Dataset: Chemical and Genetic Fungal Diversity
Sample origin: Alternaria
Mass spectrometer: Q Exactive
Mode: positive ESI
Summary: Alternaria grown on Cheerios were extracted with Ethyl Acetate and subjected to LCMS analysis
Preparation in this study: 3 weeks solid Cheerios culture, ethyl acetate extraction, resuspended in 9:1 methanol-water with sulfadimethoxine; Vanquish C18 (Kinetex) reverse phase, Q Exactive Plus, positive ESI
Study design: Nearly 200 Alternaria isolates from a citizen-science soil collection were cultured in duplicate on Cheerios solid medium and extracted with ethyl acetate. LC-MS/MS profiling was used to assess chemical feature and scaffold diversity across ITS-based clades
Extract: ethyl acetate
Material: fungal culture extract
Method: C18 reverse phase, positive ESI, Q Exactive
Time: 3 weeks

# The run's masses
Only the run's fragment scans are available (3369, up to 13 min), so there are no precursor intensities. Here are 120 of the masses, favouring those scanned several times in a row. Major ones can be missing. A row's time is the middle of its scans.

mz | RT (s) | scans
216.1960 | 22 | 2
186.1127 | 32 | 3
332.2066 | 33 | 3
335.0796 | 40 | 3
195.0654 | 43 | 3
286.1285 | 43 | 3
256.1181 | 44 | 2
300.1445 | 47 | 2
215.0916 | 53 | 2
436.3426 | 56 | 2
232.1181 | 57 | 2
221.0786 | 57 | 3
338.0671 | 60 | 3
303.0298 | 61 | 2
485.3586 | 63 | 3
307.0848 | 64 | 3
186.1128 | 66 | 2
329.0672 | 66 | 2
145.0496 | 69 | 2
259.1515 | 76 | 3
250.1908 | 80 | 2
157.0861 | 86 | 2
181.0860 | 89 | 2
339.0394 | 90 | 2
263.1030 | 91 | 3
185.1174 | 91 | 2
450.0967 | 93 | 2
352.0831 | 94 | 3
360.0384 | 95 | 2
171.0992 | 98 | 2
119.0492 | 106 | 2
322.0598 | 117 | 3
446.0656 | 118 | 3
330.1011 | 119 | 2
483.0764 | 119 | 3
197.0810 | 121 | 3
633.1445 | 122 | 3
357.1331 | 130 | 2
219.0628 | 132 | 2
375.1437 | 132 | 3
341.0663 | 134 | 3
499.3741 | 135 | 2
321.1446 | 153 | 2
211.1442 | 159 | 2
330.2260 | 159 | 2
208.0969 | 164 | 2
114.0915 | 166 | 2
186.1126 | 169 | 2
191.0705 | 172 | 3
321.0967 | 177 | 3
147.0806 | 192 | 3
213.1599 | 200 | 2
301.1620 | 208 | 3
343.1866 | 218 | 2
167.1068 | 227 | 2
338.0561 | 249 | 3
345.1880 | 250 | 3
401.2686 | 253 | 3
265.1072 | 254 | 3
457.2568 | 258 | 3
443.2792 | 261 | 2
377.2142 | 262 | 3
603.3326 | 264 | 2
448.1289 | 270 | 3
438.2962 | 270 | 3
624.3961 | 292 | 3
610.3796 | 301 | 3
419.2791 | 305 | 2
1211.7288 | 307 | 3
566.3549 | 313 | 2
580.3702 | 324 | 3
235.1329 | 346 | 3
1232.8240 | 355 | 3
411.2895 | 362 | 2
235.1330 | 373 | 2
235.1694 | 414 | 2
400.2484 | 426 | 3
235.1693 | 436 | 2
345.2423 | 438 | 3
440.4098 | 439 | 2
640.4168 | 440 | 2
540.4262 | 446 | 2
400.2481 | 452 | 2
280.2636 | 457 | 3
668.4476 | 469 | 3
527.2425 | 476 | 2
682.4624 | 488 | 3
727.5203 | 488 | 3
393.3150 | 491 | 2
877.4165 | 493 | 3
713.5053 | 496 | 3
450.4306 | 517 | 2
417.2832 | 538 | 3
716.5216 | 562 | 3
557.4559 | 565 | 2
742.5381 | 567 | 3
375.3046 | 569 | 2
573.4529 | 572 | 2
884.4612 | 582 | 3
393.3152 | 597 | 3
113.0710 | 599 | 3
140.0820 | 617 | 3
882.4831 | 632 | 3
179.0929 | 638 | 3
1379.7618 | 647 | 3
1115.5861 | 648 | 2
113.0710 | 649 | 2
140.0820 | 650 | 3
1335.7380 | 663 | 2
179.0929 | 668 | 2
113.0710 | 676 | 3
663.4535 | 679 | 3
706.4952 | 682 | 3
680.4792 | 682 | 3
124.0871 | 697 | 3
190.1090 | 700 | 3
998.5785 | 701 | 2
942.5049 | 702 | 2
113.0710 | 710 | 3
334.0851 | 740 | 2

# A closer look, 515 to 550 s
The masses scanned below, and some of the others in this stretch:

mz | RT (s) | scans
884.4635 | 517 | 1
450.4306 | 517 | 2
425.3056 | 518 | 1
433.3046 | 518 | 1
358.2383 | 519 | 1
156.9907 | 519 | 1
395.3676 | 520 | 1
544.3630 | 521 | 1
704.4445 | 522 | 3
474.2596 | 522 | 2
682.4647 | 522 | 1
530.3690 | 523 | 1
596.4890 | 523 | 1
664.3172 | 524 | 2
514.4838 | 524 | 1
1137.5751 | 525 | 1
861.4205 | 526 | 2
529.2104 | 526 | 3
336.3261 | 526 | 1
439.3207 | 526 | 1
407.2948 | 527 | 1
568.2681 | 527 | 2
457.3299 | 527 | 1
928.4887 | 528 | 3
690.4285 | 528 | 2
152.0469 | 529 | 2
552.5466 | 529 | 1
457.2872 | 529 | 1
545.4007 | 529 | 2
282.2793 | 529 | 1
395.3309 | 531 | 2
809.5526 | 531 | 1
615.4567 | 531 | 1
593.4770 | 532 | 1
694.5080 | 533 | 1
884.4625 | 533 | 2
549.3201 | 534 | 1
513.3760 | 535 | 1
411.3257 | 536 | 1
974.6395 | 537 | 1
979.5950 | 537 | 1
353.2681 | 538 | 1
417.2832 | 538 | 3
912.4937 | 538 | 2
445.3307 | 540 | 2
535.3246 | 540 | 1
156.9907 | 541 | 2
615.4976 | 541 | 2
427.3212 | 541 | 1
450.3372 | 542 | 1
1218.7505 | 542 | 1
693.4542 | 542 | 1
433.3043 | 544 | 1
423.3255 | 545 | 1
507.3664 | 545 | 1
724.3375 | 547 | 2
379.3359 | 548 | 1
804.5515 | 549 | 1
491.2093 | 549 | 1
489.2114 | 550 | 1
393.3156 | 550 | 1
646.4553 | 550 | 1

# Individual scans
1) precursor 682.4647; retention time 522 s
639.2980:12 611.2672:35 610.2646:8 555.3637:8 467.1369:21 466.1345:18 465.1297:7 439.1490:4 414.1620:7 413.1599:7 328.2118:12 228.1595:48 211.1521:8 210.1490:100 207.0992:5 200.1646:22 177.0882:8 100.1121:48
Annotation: [M+H]+ of C36H63N3O9; probably Enniatin A, CCC(C)C1C(=O)OC(C(C)C)C(=O)N(C)C(C(C)CC)C(=O)OC(C(C)C)C(=O)N(C)C(C(C)CC)C(=O)OC(C(C)C)C(=O)N1C or a near isomer. (p = 0.70). Class: Peptidomimetics.
Peak assignments:
  m/z 555.3637 C29H51N2O8+ loss of C7H13NO
  m/z 328.2118 C17H30NO5+
  m/z 228.1595 C12H22NO3+
  m/z 210.1490 C12H20NO2+
  m/z 200.1646 C11H22NO2+
  m/z 100.1121 C6H14N+

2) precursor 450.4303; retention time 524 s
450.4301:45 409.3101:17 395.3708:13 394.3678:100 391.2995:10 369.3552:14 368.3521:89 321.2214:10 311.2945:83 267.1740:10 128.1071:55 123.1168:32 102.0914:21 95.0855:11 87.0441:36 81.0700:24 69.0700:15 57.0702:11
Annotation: Composition C29H56NO2+; not identified further. A better scan would help confirm this. (p = 0.90).
Peak assignments:
  m/z 450.4301 C29H56NO2+ (precursor)
  m/z 394.3678 C25H48NO2+ loss of C4H8
  m/z 368.3521 C23H46NO2+ loss of C6H10
  m/z 311.2945 C20H39O2+ loss of C9H17N
  m/z 128.1071 C7H14NO+
  m/z 123.1168 C9H15+
  m/z 102.0914 C5H12NO+
  m/z 95.0855 C7H11+
  m/z 87.0441 C4H7O2+
  m/z 81.0700 C6H9+
  m/z 69.0700 C5H9+
  m/z 57.0702 C4H9+

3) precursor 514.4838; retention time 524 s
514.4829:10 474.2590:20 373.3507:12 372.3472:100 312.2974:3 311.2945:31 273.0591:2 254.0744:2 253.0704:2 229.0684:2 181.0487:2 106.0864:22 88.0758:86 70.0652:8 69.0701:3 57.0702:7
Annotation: Tentative composition C31H64NO4+. This ion alone may not settle the call. (p = 0.65).
Peak assignments:
  m/z 514.4829 C31H64NO4+ (precursor)
  m/z 372.3472 C22H46NO3+ loss of C9H18O
  m/z 311.2945 C20H39O2+
  m/z 106.0864 C4H12NO2+
  m/z 88.0758 C4H10NO+
  m/z 70.0652 C4H8N+
  m/z 57.0702 C4H9+

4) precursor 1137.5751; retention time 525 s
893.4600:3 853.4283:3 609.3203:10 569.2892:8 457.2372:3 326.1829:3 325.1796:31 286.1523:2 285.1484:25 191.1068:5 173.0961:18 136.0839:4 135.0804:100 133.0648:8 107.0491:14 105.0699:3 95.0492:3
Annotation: C72H81O12+; most likely C72H80O12 as [M+H]+. No structure assigned. (p = 0.78).
Peak assignments:
  m/z 325.1796 C21H25O3+
  m/z 285.1484 C18H21O3+
  m/z 191.1068 C12H15O2+
  m/z 173.0961 C12H13O+
  m/z 135.0804 C9H11O+
  m/z 133.0648 C9H9O+
  m/z 107.0491 C7H7O+

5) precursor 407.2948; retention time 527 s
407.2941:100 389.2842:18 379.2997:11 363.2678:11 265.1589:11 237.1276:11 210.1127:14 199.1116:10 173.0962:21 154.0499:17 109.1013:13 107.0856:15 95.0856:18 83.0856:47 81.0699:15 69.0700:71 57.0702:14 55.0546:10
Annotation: Tentative composition C28H39O2+. A better scan would help confirm this. (p = 0.86).
Peak assignments:
  m/z 407.2941 C28H39O2+ (precursor)
  m/z 389.2842 C28H37O+ loss of H2O
  m/z 379.2997 C27H39O+ loss of CO
  m/z 363.2678 C26H35O+ loss of C2H4O
  m/z 265.1589 C19H21O+ loss of C9H18O
  m/z 237.1276 C17H17O+ loss of C11H22O
  m/z 199.1116 C14H15O+
  m/z 173.0962 C12H13O+
  m/z 109.1013 C8H13+
  m/z 107.0856 C8H11+
  m/z 95.0856 C7H11+
  m/z 83.0856 C6H11+
  m/z 81.0699 C6H9+
  m/z 69.0700 C5H9+
  m/z 57.0702 C4H9+
  m/z 55.0546 C4H7+

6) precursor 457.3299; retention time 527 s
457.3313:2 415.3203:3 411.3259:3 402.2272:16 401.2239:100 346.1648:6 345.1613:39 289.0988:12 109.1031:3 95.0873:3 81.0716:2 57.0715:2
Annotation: Tentative composition C29H45O4+. A better scan would help confirm this. Some main peaks are unassigned, so the spectrum may be mixed.

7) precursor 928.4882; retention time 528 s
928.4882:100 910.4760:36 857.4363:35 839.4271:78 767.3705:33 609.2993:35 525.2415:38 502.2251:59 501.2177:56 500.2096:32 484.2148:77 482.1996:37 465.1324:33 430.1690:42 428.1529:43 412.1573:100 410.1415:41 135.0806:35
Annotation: Tentative composition C44H75NNaO18+. This ion alone may not settle the call. (p = 0.75).
Peak assignments:
  m/z 928.4882 C44H75NNaO18+ (precursor)
  m/z 910.4760 C44H73NNaO17+ loss of H2O
  m/z 857.4363 C40H68NNaO17+•
  m/z 767.3705 C35H59O18+ loss of C9H16NNa
  m/z 525.2415 C22H39NO13+•
  m/z 502.2251 C21H37NNaO11+
  m/z 500.2096 C21H35NNaO11+
  m/z 484.2148 C21H35NNaO10+
  m/z 482.1996 C21H33NNaO10+
  m/z 430.1690 C17H29NNaO10+
  m/z 428.1529 C17H27NNaO10+
  m/z 412.1573 C17H27NNaO9+
  m/z 410.1415 C17H25NNaO9+
  m/z 135.0806 C9H11O+

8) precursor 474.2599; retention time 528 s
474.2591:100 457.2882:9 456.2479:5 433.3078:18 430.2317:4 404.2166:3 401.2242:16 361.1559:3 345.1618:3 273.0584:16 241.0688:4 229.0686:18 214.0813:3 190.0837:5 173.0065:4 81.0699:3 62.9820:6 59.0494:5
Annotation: Low-mass fragments fit 81.0699 C6H9+, 59.0494 C3H7O+.

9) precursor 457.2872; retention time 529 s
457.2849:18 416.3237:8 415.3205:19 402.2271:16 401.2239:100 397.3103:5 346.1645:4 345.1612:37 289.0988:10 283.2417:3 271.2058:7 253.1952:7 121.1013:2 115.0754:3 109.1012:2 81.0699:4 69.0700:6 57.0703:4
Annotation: Tentative composition C28H42O3P+. A better scan would help confirm this. (p = 0.69).
Peak assignments:
  m/z 457.2849 C28H42O3P+ (precursor)
  m/z 401.2239 C24H34O3P+ loss of C4H8
  m/z 345.1612 C20H26O3P+ loss of C8H16
  m/z 289.0988 C16H18O3P+ loss of C12H24
  m/z 253.1952 C19H25+
  m/z 69.0700 C5H9+
Structure candidates for C28H41O3P [M+H]+, most likely first:
  CC(C)(C)c1cc(C(C)(C)C)c2op(O)oc3c(C(C)(C)C)cc(C(C)(C)C)cc3c2c1 0.17
  not listed 0.83

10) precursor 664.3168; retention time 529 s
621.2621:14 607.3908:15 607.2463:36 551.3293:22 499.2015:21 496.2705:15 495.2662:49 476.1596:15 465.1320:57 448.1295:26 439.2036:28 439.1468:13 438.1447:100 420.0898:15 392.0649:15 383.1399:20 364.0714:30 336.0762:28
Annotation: Unknown.

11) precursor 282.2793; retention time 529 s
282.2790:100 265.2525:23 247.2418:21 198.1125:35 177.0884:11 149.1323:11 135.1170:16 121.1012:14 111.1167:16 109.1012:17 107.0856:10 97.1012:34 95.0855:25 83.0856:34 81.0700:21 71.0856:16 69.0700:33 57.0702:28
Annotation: Composition C18H36NO+; not identified further. (p = 1.00). Class: Fatty Acyls.
Peak assignments:
  m/z 282.2790 C18H36NO+ (precursor)
  m/z 265.2525 C18H33O+ loss of NH3
  m/z 247.2418 C18H31+ loss of H2O + NH3
  m/z 149.1323 C11H17+
  m/z 135.1170 C10H15+
  m/z 121.1012 C9H13+
  m/z 111.1167 C8H15+ loss of C10H21NO
  m/z 109.1012 C8H13+ loss of C10H23NO
  m/z 107.0856 C8H11+
  m/z 97.1012 C7H13+ loss of C11H23NO
  m/z 95.0855 C7H11+ loss of C11H25NO
  m/z 83.0856 C6H11+ loss of C12H25NO
  m/z 81.0700 C6H9+
  m/z 71.0856 C5H11+
  m/z 69.0700 C5H9+
  m/z 57.0702 C4H9+

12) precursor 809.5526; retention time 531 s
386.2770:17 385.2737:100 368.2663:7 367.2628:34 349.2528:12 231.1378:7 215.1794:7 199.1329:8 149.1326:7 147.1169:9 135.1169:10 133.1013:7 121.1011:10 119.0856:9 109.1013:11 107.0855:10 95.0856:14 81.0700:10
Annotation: Low-mass fragments fit 149.1326 C11H17+, 147.1169 C11H15+, 135.1169 C10H15+, 133.1013 C10H13+, 121.1011 C9H13+, 119.0856 C9H11+, 109.1013 C8H13+, 107.0855 C8H11+, 95.0856 C7H11+, 81.0700 C6H9+.

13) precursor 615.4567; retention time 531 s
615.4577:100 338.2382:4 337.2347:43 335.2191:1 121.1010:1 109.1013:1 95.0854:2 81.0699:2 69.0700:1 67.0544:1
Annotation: Tentative composition C36H64NaO6+. A better scan would help confirm this. (p = 0.64).
Peak assignments:
  m/z 615.4577 C36H64NaO6+ (precursor)
  m/z 337.2347 C18H34NaO4+
  m/z 81.0699 C6H9+

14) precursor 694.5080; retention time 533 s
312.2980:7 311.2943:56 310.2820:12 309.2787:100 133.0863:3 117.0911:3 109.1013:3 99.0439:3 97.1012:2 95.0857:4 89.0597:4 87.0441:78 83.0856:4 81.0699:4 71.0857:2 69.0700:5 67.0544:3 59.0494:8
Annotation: Formula candidates: C40H72NO6S+ 0.10. Low-mass fragments fit 87.0441 C4H7O2+, 59.0494 C3H7O+.

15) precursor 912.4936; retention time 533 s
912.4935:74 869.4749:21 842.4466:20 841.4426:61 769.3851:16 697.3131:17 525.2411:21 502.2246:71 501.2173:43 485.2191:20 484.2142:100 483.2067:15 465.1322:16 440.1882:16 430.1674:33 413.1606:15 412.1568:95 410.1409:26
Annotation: No confident match or formula.

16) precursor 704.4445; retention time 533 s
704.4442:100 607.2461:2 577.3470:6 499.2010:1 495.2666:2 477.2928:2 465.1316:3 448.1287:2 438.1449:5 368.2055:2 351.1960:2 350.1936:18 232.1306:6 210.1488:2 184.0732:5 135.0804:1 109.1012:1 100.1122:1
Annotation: Tentatively Enniatin A, CCC(C)C1C(=O)OC(C(C)C)C(=O)N(C)C(C(C)CC)C(=O)OC(C(C)C)C(=O)N(C)C(C(C)CC)C(=O)OC(C(C)C)C(=O)N1C or a related isomer (C36H63N3O9, [M+Na]+). (p = 0.59). Class: Peptidomimetics.
Peak assignments:
  m/z 704.4442 C36H63N3NaO9+ (precursor)
  m/z 495.2666 C23H40N2NaO8+
  m/z 477.2928 C24H42N2NaO6+
  m/z 368.2055 C17H31NNaO6+
  m/z 232.1306 C12H19NNaO2+
  m/z 210.1488 C12H20NO2+
  m/z 135.0804 C9H11O+
  m/z 109.1012 C8H13+
  m/z 100.1122 C6H14N+

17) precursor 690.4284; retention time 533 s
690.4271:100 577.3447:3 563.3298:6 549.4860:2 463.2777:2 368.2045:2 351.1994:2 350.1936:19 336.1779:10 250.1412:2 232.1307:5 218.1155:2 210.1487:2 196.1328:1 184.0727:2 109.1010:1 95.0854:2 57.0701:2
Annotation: C35H61N3NaO9+; most likely C35H61N3O9 as [M+Na]+. No structure assigned. (p = 0.89). Class: Peptidomimetics.
Peak assignments:
  m/z 690.4271 C35H61N3NaO9+ (precursor)
  m/z 577.3447 C29H50N2NaO8+ loss of C6H11NO
  m/z 563.3298 C28H48N2NaO8+ loss of C7H13NO
  m/z 463.2777 C23H40N2NaO6+
  m/z 368.2045 C17H31NNaO6+
  m/z 250.1412 C12H21NNaO3+
  m/z 232.1307 C12H19NNaO2+
  m/z 218.1155 C11H17NNaO2+
  m/z 210.1487 C12H20NO2+
  m/z 196.1328 C11H18NO2+
  m/z 109.1010 C8H13+
  m/z 95.0854 C7H11+
  m/z 57.0701 C4H9+

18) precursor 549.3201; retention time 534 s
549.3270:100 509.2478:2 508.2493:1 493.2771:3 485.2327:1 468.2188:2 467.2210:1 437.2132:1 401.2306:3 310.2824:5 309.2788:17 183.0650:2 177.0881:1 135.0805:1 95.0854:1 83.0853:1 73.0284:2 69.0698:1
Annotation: Low-mass fragments fit 135.0805 C9H11O+, 95.0854 C7H11+, 73.0284 C3H5O2+, 69.0698 C5H9+.

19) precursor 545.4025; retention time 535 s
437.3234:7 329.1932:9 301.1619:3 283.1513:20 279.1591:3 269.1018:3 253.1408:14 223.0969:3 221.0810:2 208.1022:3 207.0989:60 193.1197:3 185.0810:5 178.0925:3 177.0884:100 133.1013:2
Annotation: Tentative composition C28H58NaO8+. This ion alone may not settle the call. (p = 0.65).
Peak assignments:
  m/z 329.1932 C15H30NaO6+
  m/z 185.0810 C9H13O4+

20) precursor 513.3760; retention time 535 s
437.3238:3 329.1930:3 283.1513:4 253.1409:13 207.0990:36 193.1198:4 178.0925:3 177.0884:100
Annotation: Formula candidates: C27H54NaO7+ 0.57. The first would be C27H54O7 as [M+Na]+.

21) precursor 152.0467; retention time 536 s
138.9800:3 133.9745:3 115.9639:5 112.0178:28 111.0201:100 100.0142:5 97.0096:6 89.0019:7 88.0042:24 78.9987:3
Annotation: Tentatively Caprolactam, OC1=NCCCCC1 (C6H11NO, [M+K]+). This ion alone may not settle the call. (p = 0.51).
Peak assignments:
  m/z 111.0201 C4H8KO+ loss of C2H3N

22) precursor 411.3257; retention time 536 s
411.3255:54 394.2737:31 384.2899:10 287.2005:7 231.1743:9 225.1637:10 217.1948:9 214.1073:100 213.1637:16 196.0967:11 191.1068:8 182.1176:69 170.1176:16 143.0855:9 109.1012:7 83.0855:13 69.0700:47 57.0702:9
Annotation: Composition C28H43O2+; not identified further. A better scan would help confirm this. Some main peaks are unassigned, so the spectrum may be mixed.

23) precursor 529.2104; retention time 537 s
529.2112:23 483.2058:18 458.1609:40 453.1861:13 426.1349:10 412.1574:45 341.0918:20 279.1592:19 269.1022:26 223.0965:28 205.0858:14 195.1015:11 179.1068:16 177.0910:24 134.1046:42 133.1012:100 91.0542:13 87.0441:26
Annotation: Formula candidates: C32H30N2NaO4+ 0.73. The first would be C32H30N2O4 as [M+Na]+. If C32H30N2NaO4+: assigned product ions: 483.2058 C31H28N2NaO2+, 341.0918 C21H13N2O3+, 279.1592 C16H23O4+, 223.0965 C12H15O4+, 205.0858 C12H13O3+, 195.1015 C11H15O3+, 179.1068 C11H15O2+, 177.0910 C11H13O2+, 133.1012 C10H13+, 91.0542 C7H7+, 87.0441 C4H7O2+. Precursor loses CH2O2 to 483.2058.

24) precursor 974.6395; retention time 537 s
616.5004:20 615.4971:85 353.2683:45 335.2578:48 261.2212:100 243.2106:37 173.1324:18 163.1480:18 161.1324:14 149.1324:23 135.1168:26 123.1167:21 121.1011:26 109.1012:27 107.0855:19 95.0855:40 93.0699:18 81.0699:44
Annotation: Low-mass fragments fit 173.1324 C13H17+, 163.1480 C12H19+, 161.1324 C12H17+, 149.1324 C11H17+, 135.1168 C10H15+, 123.1167 C9H15+, 121.1011 C9H13+, 109.1012 C8H13+, 107.0855 C8H11+, 95.0855 C7H11+, 93.0699 C7H9+, 81.0699 C6H9+.

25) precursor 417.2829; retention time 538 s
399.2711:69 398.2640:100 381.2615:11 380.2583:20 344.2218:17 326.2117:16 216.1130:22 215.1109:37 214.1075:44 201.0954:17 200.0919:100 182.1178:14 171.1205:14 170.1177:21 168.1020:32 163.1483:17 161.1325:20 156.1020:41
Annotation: C25H38NO4+; most likely C25H37NO4 as [M+H]+. No structure assigned. What was isolated is the M+1 isotope of that ion. (p = 0.91)

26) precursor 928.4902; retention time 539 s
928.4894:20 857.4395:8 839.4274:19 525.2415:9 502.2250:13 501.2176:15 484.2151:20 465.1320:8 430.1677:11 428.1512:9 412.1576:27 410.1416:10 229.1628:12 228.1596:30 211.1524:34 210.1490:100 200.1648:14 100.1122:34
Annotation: Tentative composition C44H75NNaO18+. This ion alone may not settle the call. (p = 0.64).
Peak assignments:
  m/z 928.4894 C44H75NNaO18+ (precursor)
  m/z 502.2250 C21H37NNaO11+
  m/z 484.2151 C21H35NNaO10+
  m/z 430.1677 C17H29NNaO10+
  m/z 412.1576 C17H27NNaO9+
  m/z 410.1416 C17H25NNaO9+
  m/z 228.1596 C12H22NO3+
  m/z 210.1490 C12H20NO2+
  m/z 200.1648 C11H22NO2+
  m/z 100.1122 C6H14N+

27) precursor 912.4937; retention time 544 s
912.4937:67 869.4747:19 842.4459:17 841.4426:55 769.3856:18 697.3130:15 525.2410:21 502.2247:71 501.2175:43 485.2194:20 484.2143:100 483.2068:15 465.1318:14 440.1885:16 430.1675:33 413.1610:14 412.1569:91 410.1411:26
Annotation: No confident match or formula.

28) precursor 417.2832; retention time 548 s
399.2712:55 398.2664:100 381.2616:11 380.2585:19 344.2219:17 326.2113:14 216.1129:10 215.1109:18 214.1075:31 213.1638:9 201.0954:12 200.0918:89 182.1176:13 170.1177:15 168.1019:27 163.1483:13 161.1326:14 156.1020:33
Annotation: C25H38NO4+; most likely C25H37NO4 as [M+H]+. No structure assigned. What was isolated is the M+1 isotope of that ion. (p = 0.81)

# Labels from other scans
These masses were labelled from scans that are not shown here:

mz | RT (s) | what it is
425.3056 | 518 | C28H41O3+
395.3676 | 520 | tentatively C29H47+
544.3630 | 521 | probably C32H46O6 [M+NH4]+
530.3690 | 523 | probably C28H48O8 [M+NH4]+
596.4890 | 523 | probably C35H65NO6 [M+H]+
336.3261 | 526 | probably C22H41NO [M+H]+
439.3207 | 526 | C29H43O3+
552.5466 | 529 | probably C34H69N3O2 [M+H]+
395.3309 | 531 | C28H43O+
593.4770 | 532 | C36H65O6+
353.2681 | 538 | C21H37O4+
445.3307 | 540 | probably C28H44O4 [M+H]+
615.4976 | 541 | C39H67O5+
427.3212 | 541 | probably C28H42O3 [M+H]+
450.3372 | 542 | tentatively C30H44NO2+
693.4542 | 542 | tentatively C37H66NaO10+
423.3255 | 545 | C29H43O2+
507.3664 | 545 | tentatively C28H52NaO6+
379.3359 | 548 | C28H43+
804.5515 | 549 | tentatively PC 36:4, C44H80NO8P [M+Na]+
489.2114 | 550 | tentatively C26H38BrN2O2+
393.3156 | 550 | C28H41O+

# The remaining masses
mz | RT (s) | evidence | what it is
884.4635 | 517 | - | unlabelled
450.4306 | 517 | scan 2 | probably C29H56NO2+
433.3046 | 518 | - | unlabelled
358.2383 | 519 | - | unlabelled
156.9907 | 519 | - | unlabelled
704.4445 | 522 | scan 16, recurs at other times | tentatively Enniatin A or an isomer, C36H63N3O9 [M+Na]+ (perhaps background, or a peak's tail)
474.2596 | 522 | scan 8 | unlabelled
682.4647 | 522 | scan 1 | likely Enniatin A or an isomer, C36H63N3O9 [M+H]+
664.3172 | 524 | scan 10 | unlabelled
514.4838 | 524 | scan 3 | tentatively C31H64NO4+
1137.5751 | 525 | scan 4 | probably C72H80O12 [M+H]+
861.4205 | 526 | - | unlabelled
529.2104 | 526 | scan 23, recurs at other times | unlabelled (perhaps background, or a peak's tail)
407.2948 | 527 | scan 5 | tentatively C28H39O2+
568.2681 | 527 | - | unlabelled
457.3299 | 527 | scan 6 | tentatively C29H45O4+ (the spectrum may be mixed)
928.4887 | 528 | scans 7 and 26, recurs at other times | tentatively C44H75NNaO18+ (perhaps background, or a peak's tail)
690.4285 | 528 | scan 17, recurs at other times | probably C35H61N3O9 [M+Na]+ (perhaps background, or a peak's tail)
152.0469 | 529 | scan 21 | tentatively Caprolactam, C6H11NO [M+K]+, usually a lab contaminant
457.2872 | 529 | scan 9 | tentatively C28H42O3P+
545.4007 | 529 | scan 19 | tentatively C28H58NaO8+
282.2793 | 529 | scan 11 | C18H36NO+
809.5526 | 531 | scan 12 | unlabelled
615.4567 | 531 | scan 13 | tentatively C36H64NaO6+
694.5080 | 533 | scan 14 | unlabelled
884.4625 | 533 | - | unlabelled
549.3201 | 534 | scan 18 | unlabelled
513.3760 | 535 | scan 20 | unlabelled
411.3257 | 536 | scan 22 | probably C28H43O2+ (the spectrum may be mixed)
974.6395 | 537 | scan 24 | unlabelled
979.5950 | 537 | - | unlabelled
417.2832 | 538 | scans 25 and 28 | perhaps an isotope peak of C25H38NO4+
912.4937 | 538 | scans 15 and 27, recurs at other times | unlabelled (perhaps background, or a peak's tail)
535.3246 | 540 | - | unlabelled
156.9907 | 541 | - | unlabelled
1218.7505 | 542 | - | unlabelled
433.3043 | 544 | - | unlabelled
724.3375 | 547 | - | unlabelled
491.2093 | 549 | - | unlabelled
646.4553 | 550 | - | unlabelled